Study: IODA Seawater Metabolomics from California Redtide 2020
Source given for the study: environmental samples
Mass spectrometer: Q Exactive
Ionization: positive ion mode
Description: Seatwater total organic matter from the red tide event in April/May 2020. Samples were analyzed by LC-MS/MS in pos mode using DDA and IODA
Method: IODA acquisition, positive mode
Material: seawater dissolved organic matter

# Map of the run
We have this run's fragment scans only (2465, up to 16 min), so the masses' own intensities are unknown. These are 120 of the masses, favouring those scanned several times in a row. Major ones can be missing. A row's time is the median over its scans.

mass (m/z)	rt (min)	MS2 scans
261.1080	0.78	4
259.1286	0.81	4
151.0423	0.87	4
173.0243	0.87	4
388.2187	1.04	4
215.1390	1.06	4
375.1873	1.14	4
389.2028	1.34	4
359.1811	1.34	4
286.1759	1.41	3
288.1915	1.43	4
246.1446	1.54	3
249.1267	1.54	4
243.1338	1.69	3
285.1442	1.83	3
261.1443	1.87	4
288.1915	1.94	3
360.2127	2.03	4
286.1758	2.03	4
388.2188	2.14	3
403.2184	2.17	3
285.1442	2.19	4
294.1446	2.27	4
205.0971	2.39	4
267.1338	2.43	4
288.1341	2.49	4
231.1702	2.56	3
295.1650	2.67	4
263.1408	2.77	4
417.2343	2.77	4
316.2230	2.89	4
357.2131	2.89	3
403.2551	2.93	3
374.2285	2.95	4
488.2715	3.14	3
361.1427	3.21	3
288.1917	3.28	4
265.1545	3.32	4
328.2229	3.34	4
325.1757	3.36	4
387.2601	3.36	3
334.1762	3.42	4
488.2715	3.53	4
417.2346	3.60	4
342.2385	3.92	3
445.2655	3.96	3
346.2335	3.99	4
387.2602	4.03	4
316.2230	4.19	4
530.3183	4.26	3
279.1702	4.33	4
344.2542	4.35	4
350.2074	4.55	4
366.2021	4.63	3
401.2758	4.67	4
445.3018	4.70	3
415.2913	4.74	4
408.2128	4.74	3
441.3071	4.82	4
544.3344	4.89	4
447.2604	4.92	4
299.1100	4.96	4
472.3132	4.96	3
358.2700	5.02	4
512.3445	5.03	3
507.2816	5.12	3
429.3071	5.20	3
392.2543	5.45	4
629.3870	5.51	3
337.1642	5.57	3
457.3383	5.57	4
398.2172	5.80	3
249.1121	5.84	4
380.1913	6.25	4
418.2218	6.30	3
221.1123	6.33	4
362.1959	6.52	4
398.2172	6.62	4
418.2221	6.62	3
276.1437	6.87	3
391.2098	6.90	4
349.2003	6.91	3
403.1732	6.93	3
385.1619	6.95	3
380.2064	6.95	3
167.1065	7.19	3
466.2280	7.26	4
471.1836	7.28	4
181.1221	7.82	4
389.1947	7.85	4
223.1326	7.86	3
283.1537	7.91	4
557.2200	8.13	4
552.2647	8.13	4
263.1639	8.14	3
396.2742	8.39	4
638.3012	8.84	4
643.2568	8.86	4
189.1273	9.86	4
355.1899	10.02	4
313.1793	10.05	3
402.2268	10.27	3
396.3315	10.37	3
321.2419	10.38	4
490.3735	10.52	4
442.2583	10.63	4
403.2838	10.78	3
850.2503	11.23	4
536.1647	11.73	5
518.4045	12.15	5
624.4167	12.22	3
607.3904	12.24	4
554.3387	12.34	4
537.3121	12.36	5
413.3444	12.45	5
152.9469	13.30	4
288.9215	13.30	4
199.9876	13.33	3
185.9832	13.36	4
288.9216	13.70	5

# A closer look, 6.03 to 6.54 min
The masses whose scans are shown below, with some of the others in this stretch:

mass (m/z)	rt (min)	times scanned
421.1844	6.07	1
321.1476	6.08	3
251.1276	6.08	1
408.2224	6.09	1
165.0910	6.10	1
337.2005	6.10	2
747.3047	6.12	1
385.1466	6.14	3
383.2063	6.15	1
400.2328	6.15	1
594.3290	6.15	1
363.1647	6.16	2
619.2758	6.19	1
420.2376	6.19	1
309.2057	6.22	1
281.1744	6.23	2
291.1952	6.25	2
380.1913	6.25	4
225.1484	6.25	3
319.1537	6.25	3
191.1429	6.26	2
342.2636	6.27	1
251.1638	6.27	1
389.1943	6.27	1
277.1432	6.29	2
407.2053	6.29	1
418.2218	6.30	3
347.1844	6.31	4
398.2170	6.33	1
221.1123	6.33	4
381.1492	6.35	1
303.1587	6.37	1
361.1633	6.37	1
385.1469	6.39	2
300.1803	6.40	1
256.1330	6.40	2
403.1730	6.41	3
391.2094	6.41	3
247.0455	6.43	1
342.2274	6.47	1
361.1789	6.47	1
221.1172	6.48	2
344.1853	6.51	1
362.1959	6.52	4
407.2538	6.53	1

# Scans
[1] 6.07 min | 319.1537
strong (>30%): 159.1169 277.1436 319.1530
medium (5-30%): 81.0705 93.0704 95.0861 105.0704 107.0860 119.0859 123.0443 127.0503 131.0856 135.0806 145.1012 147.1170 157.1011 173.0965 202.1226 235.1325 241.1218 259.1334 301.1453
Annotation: Composition C18H23O5+; not identified further.
Fragment ions:
- 81.0705: C6H9+
- 93.0704: C7H9+
- 95.0861: C7H11+
- 105.0704: C8H9+
- 107.0860: C8H11+
- 119.0859: C9H11+
- 123.0443: C7H7O2+
- 135.0806: C9H11O+
- 147.1170: C11H15+
- 157.1011: C12H13+
- 159.1169: C12H15+
- 173.0965: C12H13O+
- 235.1325: C14H19O3+ loss of C4H4O2
- 241.1218: C16H17O2+ loss of C2H6O3
- 259.1334: C16H19O3+ loss of C2H4O2
- 277.1436: C16H21O4+ loss of C2H2O
- 319.1530: C18H23O5+ (precursor)

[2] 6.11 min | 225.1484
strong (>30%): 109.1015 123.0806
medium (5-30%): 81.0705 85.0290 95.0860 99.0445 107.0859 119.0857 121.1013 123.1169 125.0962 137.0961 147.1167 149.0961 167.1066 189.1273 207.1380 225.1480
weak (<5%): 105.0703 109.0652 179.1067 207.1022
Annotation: Ion C13H21O3+, likely [M+H]+ of C13H20O3; structure open.
Fragment ions:
- 81.0705: C6H9+
- 85.0290: C4H5O2+
- 95.0860: C7H11+
- 99.0445: C5H7O2+
- 105.0703: C8H9+
- 107.0859: C8H11+
- 109.0652: C7H9O+
- 109.1015: C8H13+
- 119.0857: C9H11+
- 123.0806: C8H11O+
- 123.1169: C9H15+
- 125.0962: C8H13O+
- 137.0961: C9H13O+ loss of C4H8O2
- 147.1167: C11H15+ loss of C2H6O3
- 149.0961: C10H13O+ loss of C3H8O2
- 167.1066: C10H15O2+ loss of C3H6O
- 179.1067: C11H15O2+ loss of C2H6O
- 189.1273: C13H17O+ loss of 2 H2O
- 207.1380: C13H19O2+ loss of H2O
- 225.1480: C13H21O3+ (precursor)

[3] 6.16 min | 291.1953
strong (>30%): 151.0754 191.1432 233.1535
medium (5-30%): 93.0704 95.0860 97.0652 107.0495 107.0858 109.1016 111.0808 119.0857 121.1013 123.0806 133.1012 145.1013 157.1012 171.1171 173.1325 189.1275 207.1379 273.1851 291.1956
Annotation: Composition C18H27O3+; not identified further.
Fragment ions:
- 93.0704: C7H9+
- 95.0860: C7H11+
- 97.0652: C6H9O+
- 107.0495: C7H7O+
- 107.0858: C8H11+
- 109.1016: C8H13+
- 111.0808: C7H11O+
- 119.0857: C9H11+
- 123.0806: C8H11O+
- 151.0754: C9H11O2+
- 157.1012: C12H13+
- 171.1171: C13H15+
- 173.1325: C13H17+
- 189.1275: C13H17O+
- 191.1432: C13H19O+
- 207.1379: C13H19O2+ loss of C5H8O
- 233.1535: C15H21O2+ loss of C3H6O
- 273.1851: C18H25O2+ loss of H2O
- 291.1956: C18H27O3+ (precursor)

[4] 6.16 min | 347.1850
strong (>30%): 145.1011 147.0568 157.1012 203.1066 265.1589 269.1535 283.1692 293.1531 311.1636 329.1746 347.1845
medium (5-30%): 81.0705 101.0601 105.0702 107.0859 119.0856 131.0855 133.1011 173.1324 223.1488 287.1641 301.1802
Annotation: Composition C20H27O5+; not identified further.
Fragment ions:
- 81.0705: C6H9+
- 101.0601: C5H9O2+
- 105.0702: C8H9+
- 107.0859: C8H11+
- 119.0856: C9H11+
- 157.1012: C12H13+
- 173.1324: C13H17+
- 203.1066: C13H15O2+
- 223.1488: C17H19+
- 265.1589: C19H21O+
- 269.1535: C18H21O2+ loss of C2H6O3
- 283.1692: C19H23O2+ loss of CH2O2 + H2O
- 287.1641: C18H23O3+ loss of C2H4O2
- 293.1531: C20H21O2+ loss of 3 H2O
- 301.1802: C19H25O3+ loss of CH2O2
- 311.1636: C20H23O3+ loss of 2 H2O
- 329.1746: C20H25O4+ loss of H2O
- 347.1845: C20H27O5+ (precursor)

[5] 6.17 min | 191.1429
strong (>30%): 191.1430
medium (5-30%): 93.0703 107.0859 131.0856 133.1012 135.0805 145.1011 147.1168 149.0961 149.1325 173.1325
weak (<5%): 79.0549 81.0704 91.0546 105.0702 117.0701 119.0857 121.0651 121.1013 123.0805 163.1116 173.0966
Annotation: Composition C13H19O+; not identified further.
Fragment ions:
- 79.0549: C6H7+
- 81.0704: C6H9+
- 91.0546: C7H7+
- 93.0703: C7H9+ loss of C6H10O
- 105.0702: C8H9+ loss of C5H10O
- 107.0859: C8H11+ loss of C5H8O
- 117.0701: C9H9+ loss of C4H10O
- 119.0857: C9H11+ loss of C4H8O
- 121.0651: C8H9O+ loss of C5H10
- 123.0805: C8H11O+ loss of C5H8
- 135.0805: C9H11O+ loss of C4H8
- 147.1168: C11H15+ loss of C2H4O
- 149.0961: C10H13O+ loss of C3H6
- 149.1325: C11H17+ loss of C2H2O
- 163.1116: C11H15O+ loss of C2H4
- 173.1325: C13H17+ loss of H2O
- 191.1430: C13H19O+ (precursor)

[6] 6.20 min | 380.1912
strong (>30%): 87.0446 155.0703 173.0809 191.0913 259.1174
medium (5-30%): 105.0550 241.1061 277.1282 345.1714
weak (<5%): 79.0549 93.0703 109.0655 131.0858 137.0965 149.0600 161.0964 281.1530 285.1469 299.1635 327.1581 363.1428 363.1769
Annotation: [M+NH4]+ of C16H26O9, probably CC(O)CC(=O)OC(C)CC(=O)OC(C)CC(=O)OC(C)CC(=O)O. Likely class: Carboxylic acids and derivatives.
Possible structures for C16H26O9 [M+NH4]+ (probability):
- CC(O)CC(=O)OC(C)CC(=O)OC(C)CC(=O)OC(C)CC(=O)O, p=71%
- something else, p=29%
Fragment ions:
- 87.0446: C4H7O2+
- 105.0550: C4H9O3+
- 155.0703: C8H11O3+
- 173.0809: C8H13O4+
- 191.0913: C8H15O5+
- 259.1174: C12H19O6+
- 277.1282: C12H21O7+

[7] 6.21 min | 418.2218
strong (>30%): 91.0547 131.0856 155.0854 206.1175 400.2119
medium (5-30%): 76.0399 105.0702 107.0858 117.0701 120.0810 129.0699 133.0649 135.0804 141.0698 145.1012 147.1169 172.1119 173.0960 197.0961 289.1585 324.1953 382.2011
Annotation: Composition C23H32NO6+; not identified further.
Fragment ions:
- 76.0399: C2H6NO2+
- 91.0547: C7H7+
- 105.0702: C8H9+
- 107.0858: C8H11+
- 117.0701: C9H9+
- 120.0810: C8H10N+
- 129.0699: C10H9+
- 133.0649: C9H9O+
- 135.0804: C9H11O+
- 141.0698: C11H9+
- 147.1169: C11H15+
- 155.0854: C12H11+
- 172.1119: C12H14N+
- 173.0960: C12H13O+
- 197.0961: C14H13O+
- 206.1175: C12H16NO2+
- 289.1585: C21H21O+
- 324.1953: C21H26NO2+ loss of C2H6O4
- 382.2011: C23H28NO4+ loss of 2 H2O
- 400.2119: C23H30NO5+ loss of H2O

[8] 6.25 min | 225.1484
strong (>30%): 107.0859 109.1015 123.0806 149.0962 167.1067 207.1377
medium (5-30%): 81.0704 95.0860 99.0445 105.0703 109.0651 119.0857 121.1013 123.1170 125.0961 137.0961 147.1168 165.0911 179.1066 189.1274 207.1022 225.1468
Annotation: Ion C13H21O3+, likely [M+H]+ of C13H20O3; structure open.
Fragment ions:
- 81.0704: C6H9+
- 95.0860: C7H11+
- 99.0445: C5H7O2+
- 105.0703: C8H9+
- 107.0859: C8H11+
- 109.0651: C7H9O+
- 109.1015: C8H13+
- 119.0857: C9H11+
- 123.0806: C8H11O+
- 123.1170: C9H15+
- 125.0961: C8H13O+
- 137.0961: C9H13O+ loss of C4H8O2
- 147.1168: C11H15+ loss of C2H6O3
- 149.0962: C10H13O+ loss of C3H8O2
- 165.0911: C10H13O2+ loss of C3H8O
- 167.1067: C10H15O2+ loss of C3H6O
- 179.1066: C11H15O2+ loss of C2H6O
- 189.1274: C13H17O+ loss of 2 H2O
- 207.1377: C13H19O2+ loss of H2O
- 225.1468: C13H21O3+ (precursor)

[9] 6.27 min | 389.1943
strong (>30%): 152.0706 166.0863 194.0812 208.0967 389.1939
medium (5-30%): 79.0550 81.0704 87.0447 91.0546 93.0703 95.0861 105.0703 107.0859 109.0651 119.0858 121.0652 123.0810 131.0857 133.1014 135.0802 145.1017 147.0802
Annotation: Ion formula probably C20H30NaO6+.

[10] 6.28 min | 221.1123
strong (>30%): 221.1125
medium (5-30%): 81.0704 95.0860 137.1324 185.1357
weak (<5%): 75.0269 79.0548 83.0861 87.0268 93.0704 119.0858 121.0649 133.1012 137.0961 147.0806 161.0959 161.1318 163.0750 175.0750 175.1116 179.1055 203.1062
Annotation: Losses from the precursor: HCl to 185.1357. Fragments with one fitting formula: 95.0860 C7H11+, 81.0704 C6H9+, 79.0548 C6H7+. Candidate ion formulas, none certain: C11H22ClS+, score 0.15.

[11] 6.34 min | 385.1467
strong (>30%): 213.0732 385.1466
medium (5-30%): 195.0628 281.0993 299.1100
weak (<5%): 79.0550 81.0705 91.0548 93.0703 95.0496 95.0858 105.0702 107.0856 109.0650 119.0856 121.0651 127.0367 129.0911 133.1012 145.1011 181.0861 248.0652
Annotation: Ion C16H26NaO9+, likely [M+Na]+ of C16H26O9; structure open.
Possible structures for C16H26O9 [M+Na]+ (probability):
- CC(O)CC(=O)OC(C)CC(=O)OC(C)CC(=O)OC(C)CC(=O)O, p=46%
- CCC(O)C(=O)OC(CC)C(=O)OC(CC)C(=O)OC(CC)C(=O)O, p=4%
- something else, p=50%
Fragment ions:
- 79.0550: C6H7+
- 81.0705: C6H9+
- 91.0548: C7H7+
- 93.0703: C7H9+
- 95.0496: C6H7O+
- 95.0858: C7H11+
- 105.0702: C8H9+
- 107.0856: C8H11+
- 109.0650: C7H9O+
- 119.0856: C9H11+
- 121.0651: C8H9O+
- 127.0367: C4H8NaO3+
- 129.0911: C7H13O2+
- 181.0861: C10H13O3+
- 195.0628: C8H12NaO4+
- 213.0732: C8H14NaO5+
- 281.0993: C12H18NaO6+
- 299.1100: C12H20NaO7+ loss of C4H6O2
- 385.1466: C16H26NaO9+ (precursor)

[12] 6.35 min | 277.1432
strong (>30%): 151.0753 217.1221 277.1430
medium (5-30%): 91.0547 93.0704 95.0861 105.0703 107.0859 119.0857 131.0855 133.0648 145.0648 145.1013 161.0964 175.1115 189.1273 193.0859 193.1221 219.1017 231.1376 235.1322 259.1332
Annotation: Composition C16H21O4+; not identified further.
Fragment ions:
- 91.0547: C7H7+
- 93.0704: C7H9+
- 95.0861: C7H11+
- 105.0703: C8H9+
- 107.0859: C8H11+
- 119.0857: C9H11+
- 133.0648: C9H9O+
- 145.0648: C10H9O+
- 151.0753: C9H11O2+
- 161.0964: C11H13O+
- 175.1115: C12H15O+
- 189.1273: C13H17O+ loss of C3H4O3
- 193.0859: C11H13O3+ loss of C5H8O
- 193.1221: C12H17O2+ loss of C4H4O2
- 217.1221: C14H17O2+ loss of C2H4O2
- 219.1017: C13H15O3+ loss of C3H6O
- 231.1376: C15H19O2+ loss of CH2O2
- 235.1322: C14H19O3+ loss of C2H2O
- 259.1332: C16H19O3+ loss of H2O
- 277.1430: C16H21O4+ (precursor)

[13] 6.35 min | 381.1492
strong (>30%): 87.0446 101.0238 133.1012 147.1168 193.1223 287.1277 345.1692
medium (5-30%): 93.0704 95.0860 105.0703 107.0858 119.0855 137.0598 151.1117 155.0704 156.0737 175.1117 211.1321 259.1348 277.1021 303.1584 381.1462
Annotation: Fragments with one fitting formula: 155.0704 C8H11O3+, 151.1117 C10H15O+, 147.1168 C11H15+, 119.0855 C9H11+, 107.0858 C8H11+, 105.0703 C8H9+, 101.0238 C4H5O3+, 95.0860 C7H11+, 93.0704 C7H9+, 87.0446 C4H7O2+.

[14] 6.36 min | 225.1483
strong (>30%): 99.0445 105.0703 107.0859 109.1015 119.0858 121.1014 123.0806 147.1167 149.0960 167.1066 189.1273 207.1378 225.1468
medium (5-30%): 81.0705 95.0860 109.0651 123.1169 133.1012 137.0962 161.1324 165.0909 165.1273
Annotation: Ion C13H21O3+, likely [M+H]+ of C13H20O3; structure open.
Fragment ions:
- 81.0705: C6H9+
- 95.0860: C7H11+
- 99.0445: C5H7O2+
- 105.0703: C8H9+
- 107.0859: C8H11+
- 109.0651: C7H9O+
- 109.1015: C8H13+
- 119.0858: C9H11+
- 123.0806: C8H11O+
- 123.1169: C9H15+
- 137.0962: C9H13O+ loss of C4H8O2
- 147.1167: C11H15+ loss of C2H6O3
- 149.0960: C10H13O+ loss of C3H8O2
- 161.1324: C12H17+ loss of CH2O2 + H2O
- 165.0909: C10H13O2+ loss of C3H8O
- 165.1273: C11H17O+ loss of C2H4O2
- 167.1066: C10H15O2+ loss of C3H6O
- 189.1273: C13H17O+ loss of 2 H2O
- 207.1378: C13H19O2+ loss of H2O
- 225.1468: C13H21O3+ (precursor)

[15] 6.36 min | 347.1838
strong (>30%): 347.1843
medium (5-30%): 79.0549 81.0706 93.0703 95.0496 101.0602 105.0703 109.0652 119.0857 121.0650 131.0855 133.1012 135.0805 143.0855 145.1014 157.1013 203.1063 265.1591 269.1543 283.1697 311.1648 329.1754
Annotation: Composition C20H27O5+; not identified further.
Fragment ions:
- 79.0549: C6H7+
- 81.0706: C6H9+
- 93.0703: C7H9+
- 95.0496: C6H7O+
- 101.0602: C5H9O2+
- 105.0703: C8H9+
- 109.0652: C7H9O+
- 119.0857: C9H11+
- 121.0650: C8H9O+
- 135.0805: C9H11O+
- 143.0855: C11H11+
- 157.1013: C12H13+
- 203.1063: C13H15O2+
- 265.1591: C19H21O+
- 269.1543: C18H21O2+ loss of C2H6O3
- 283.1697: C19H23O2+ loss of CH2O2 + H2O
- 311.1648: C20H23O3+ loss of 2 H2O
- 329.1754: C20H25O4+ loss of H2O
- 347.1843: C20H27O5+ (precursor)

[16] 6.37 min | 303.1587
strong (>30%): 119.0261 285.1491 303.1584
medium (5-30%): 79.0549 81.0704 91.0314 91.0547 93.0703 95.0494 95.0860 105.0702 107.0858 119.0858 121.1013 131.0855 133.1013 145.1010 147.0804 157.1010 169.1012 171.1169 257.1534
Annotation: Composition C18H23O4+; not identified further.
Fragment ions:
- 79.0549: C6H7+
- 81.0704: C6H9+
- 91.0547: C7H7+
- 93.0703: C7H9+
- 95.0494: C6H7O+
- 95.0860: C7H11+
- 105.0702: C8H9+
- 107.0858: C8H11+
- 119.0858: C9H11+
- 147.0804: C10H11O+
- 157.1010: C12H13+
- 169.1012: C13H13+
- 171.1169: C13H15+
- 257.1534: C17H21O2+ loss of CH2O2
- 285.1491: C18H21O3+ loss of H2O
- 303.1584: C18H23O4+ (precursor)

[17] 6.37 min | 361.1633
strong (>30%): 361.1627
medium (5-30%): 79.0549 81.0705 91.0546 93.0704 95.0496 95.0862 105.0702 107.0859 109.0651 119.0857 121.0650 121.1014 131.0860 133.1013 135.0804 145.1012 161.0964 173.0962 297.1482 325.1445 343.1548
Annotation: Losses from the precursor: CH2O2 + H2O to 297.1482. Candidate ion formulas, none certain: C20H25O6+, score 0.88. Top candidate: [M+H]+ of C20H24O6. Assuming C20H25O6+: fragments: 343.1548 C20H23O5+, 325.1445 C20H21O4+, 297.1482 C19H21O3+, 173.0962 C12H13O+, 161.0964 C11H13O+, 135.0804 C9H11O+, 121.0650 C8H9O+, 119.0857 C9H11+, 109.0651 C7H9O+, 107.0859 C8H11+, 105.0702 C8H9+, 95.0862 C7H11+, 95.0496 C6H7O+, 93.0704 C7H9+, 91.0546 C7H7+, 81.0705 C6H9+, 79.0549 C6H7+.

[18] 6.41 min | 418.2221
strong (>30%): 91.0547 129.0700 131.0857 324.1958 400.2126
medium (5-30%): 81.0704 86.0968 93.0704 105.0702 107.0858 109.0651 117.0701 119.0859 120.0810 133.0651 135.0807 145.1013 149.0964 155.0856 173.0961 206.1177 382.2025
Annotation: Composition C23H32NO6+; not identified further.
Fragment ions:
- 81.0704: C6H9+
- 86.0968: C5H12N+
- 91.0547: C7H7+
- 93.0704: C7H9+
- 105.0702: C8H9+
- 107.0858: C8H11+
- 109.0651: C7H9O+
- 117.0701: C9H9+
- 119.0859: C9H11+
- 120.0810: C8H10N+
- 129.0700: C10H9+
- 133.0651: C9H9O+
- 135.0807: C9H11O+
- 149.0964: C10H13O+
- 155.0856: C12H11+
- 173.0961: C12H13O+
- 206.1177: C12H16NO2+
- 324.1958: C21H26NO2+ loss of C2H6O4
- 382.2025: C23H28NO4+ loss of 2 H2O
- 400.2126: C23H30NO5+ loss of H2O

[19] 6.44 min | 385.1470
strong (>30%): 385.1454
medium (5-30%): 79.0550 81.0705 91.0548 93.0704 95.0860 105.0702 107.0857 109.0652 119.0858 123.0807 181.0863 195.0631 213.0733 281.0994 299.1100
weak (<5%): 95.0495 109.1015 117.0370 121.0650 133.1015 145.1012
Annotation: Ion C16H26NaO9+, likely [M+Na]+ of C16H26O9; structure open.
Possible structures for C16H26O9 [M+Na]+ (probability):
- CC(O)CC(=O)OC(C)CC(=O)OC(C)CC(=O)OC(C)CC(=O)O, p=46%
- CCC(O)C(=O)OC(CC)C(=O)OC(CC)C(=O)OC(CC)C(=O)O, p=4%
- something else, p=50%
Fragment ions:
- 79.0550: C6H7+
- 81.0705: C6H9+
- 91.0548: C7H7+
- 93.0704: C7H9+
- 95.0495: C6H7O+
- 95.0860: C7H11+
- 105.0702: C8H9+
- 107.0857: C8H11+
- 109.0652: C7H9O+
- 109.1015: C8H13+
- 119.0858: C9H11+
- 121.0650: C8H9O+
- 123.0807: C8H11O+
- 181.0863: C10H13O3+
- 195.0631: C8H12NaO4+
- 213.0733: C8H14NaO5+
- 281.0994: C12H18NaO6+
- 299.1100: C12H20NaO7+ loss of C4H6O2
- 385.1454: C16H26NaO9+ (precursor)

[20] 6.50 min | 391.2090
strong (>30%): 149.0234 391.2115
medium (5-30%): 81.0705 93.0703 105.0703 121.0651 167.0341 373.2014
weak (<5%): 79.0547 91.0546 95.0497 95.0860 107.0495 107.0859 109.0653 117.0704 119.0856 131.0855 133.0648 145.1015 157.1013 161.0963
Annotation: Fragments with one fitting formula: 121.0651 C8H9O+, 109.0653 C7H9O+, 105.0703 C8H9+, 95.0497 C6H7O+, 93.0703 C7H9+, 81.0705 C6H9+. Candidate ion formulas, none certain: C20H32NaO6+, score 0.43.

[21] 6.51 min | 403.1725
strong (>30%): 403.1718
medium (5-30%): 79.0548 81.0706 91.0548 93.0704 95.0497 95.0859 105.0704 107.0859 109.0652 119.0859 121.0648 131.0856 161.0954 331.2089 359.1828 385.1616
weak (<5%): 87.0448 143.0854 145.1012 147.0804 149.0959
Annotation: Losses from the precursor: H2O to 385.1616, CO2 to 359.1828. Fragments with one fitting formula: 149.0959 C10H13O+, 143.0854 C11H11+, 121.0648 C8H9O+, 119.0859 C9H11+, 109.0652 C7H9O+, 107.0859 C8H11+, 105.0704 C8H9+, 95.0859 C7H11+, 95.0497 C6H7O+, 93.0704 C7H9+, 91.0548 C7H7+, 79.0548 C6H7+.

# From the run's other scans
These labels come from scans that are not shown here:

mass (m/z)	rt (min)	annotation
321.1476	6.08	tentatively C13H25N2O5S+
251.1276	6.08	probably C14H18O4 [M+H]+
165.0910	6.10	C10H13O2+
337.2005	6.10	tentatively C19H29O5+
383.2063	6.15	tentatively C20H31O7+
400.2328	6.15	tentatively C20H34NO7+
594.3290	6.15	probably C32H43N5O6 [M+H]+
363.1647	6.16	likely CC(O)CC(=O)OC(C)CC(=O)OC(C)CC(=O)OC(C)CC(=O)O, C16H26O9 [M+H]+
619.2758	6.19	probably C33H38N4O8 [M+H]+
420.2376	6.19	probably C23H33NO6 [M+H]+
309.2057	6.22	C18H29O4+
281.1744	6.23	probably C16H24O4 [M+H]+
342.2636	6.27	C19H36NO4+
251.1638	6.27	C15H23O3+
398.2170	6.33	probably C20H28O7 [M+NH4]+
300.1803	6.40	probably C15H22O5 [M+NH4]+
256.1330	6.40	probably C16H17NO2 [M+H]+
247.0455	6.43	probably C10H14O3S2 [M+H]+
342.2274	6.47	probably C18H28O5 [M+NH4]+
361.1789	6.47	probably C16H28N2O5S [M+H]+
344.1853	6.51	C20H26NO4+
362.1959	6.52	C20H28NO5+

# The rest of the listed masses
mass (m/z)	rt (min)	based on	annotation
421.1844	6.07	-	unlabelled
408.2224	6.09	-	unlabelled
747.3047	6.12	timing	probably [2M+Na]+ of the molecule that gives 363.1647 (C16H26O9)
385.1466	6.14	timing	probably [M+Na]+ of the molecule that gives 363.1647 (C16H26O9)
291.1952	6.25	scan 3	C18H27O3+
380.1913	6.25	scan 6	likely CC(O)CC(=O)OC(C)CC(=O)OC(C)CC(=O)OC(C)CC(=O)O, C16H26O9 [M+NH4]+
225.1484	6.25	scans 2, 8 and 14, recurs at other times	probably C13H20O3 [M+H]+ (perhaps background, or a peak's tail)
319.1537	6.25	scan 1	C18H23O5+
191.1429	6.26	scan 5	C13H19O+
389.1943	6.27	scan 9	tentatively C20H30NaO6+
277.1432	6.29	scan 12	C16H21O4+
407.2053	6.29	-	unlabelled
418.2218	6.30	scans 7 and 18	C23H32NO6+
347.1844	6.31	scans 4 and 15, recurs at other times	C20H27O5+ (perhaps background, or a peak's tail)
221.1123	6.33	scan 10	unlabelled
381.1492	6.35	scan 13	unlabelled
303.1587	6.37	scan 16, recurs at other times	C18H23O4+ (perhaps background, or a peak's tail)
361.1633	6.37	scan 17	unlabelled
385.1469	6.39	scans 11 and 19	probably C16H26O9 [M+Na]+
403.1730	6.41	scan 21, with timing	probably [M+Na]+ of the molecule that gives 398.2170 (C20H28O7)
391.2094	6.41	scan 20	unlabelled
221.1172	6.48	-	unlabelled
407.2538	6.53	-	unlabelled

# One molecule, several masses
- At 6.16 min, 3 masses probably come from one molecule, likely CC(O)CC(=O)OC(C)CC(=O)OC(C)CC(=O)OC(C)CC(=O)O (C16H26O9): 363.1647 [M+H]+, 385.1466 [M+Na]+ and 747.3047 [2M+Na]+.
- At 6.33 min, 2 masses probably come from one molecule, C20H28O7: 398.2170 [M+NH4]+ and 403.1730 [M+Na]+.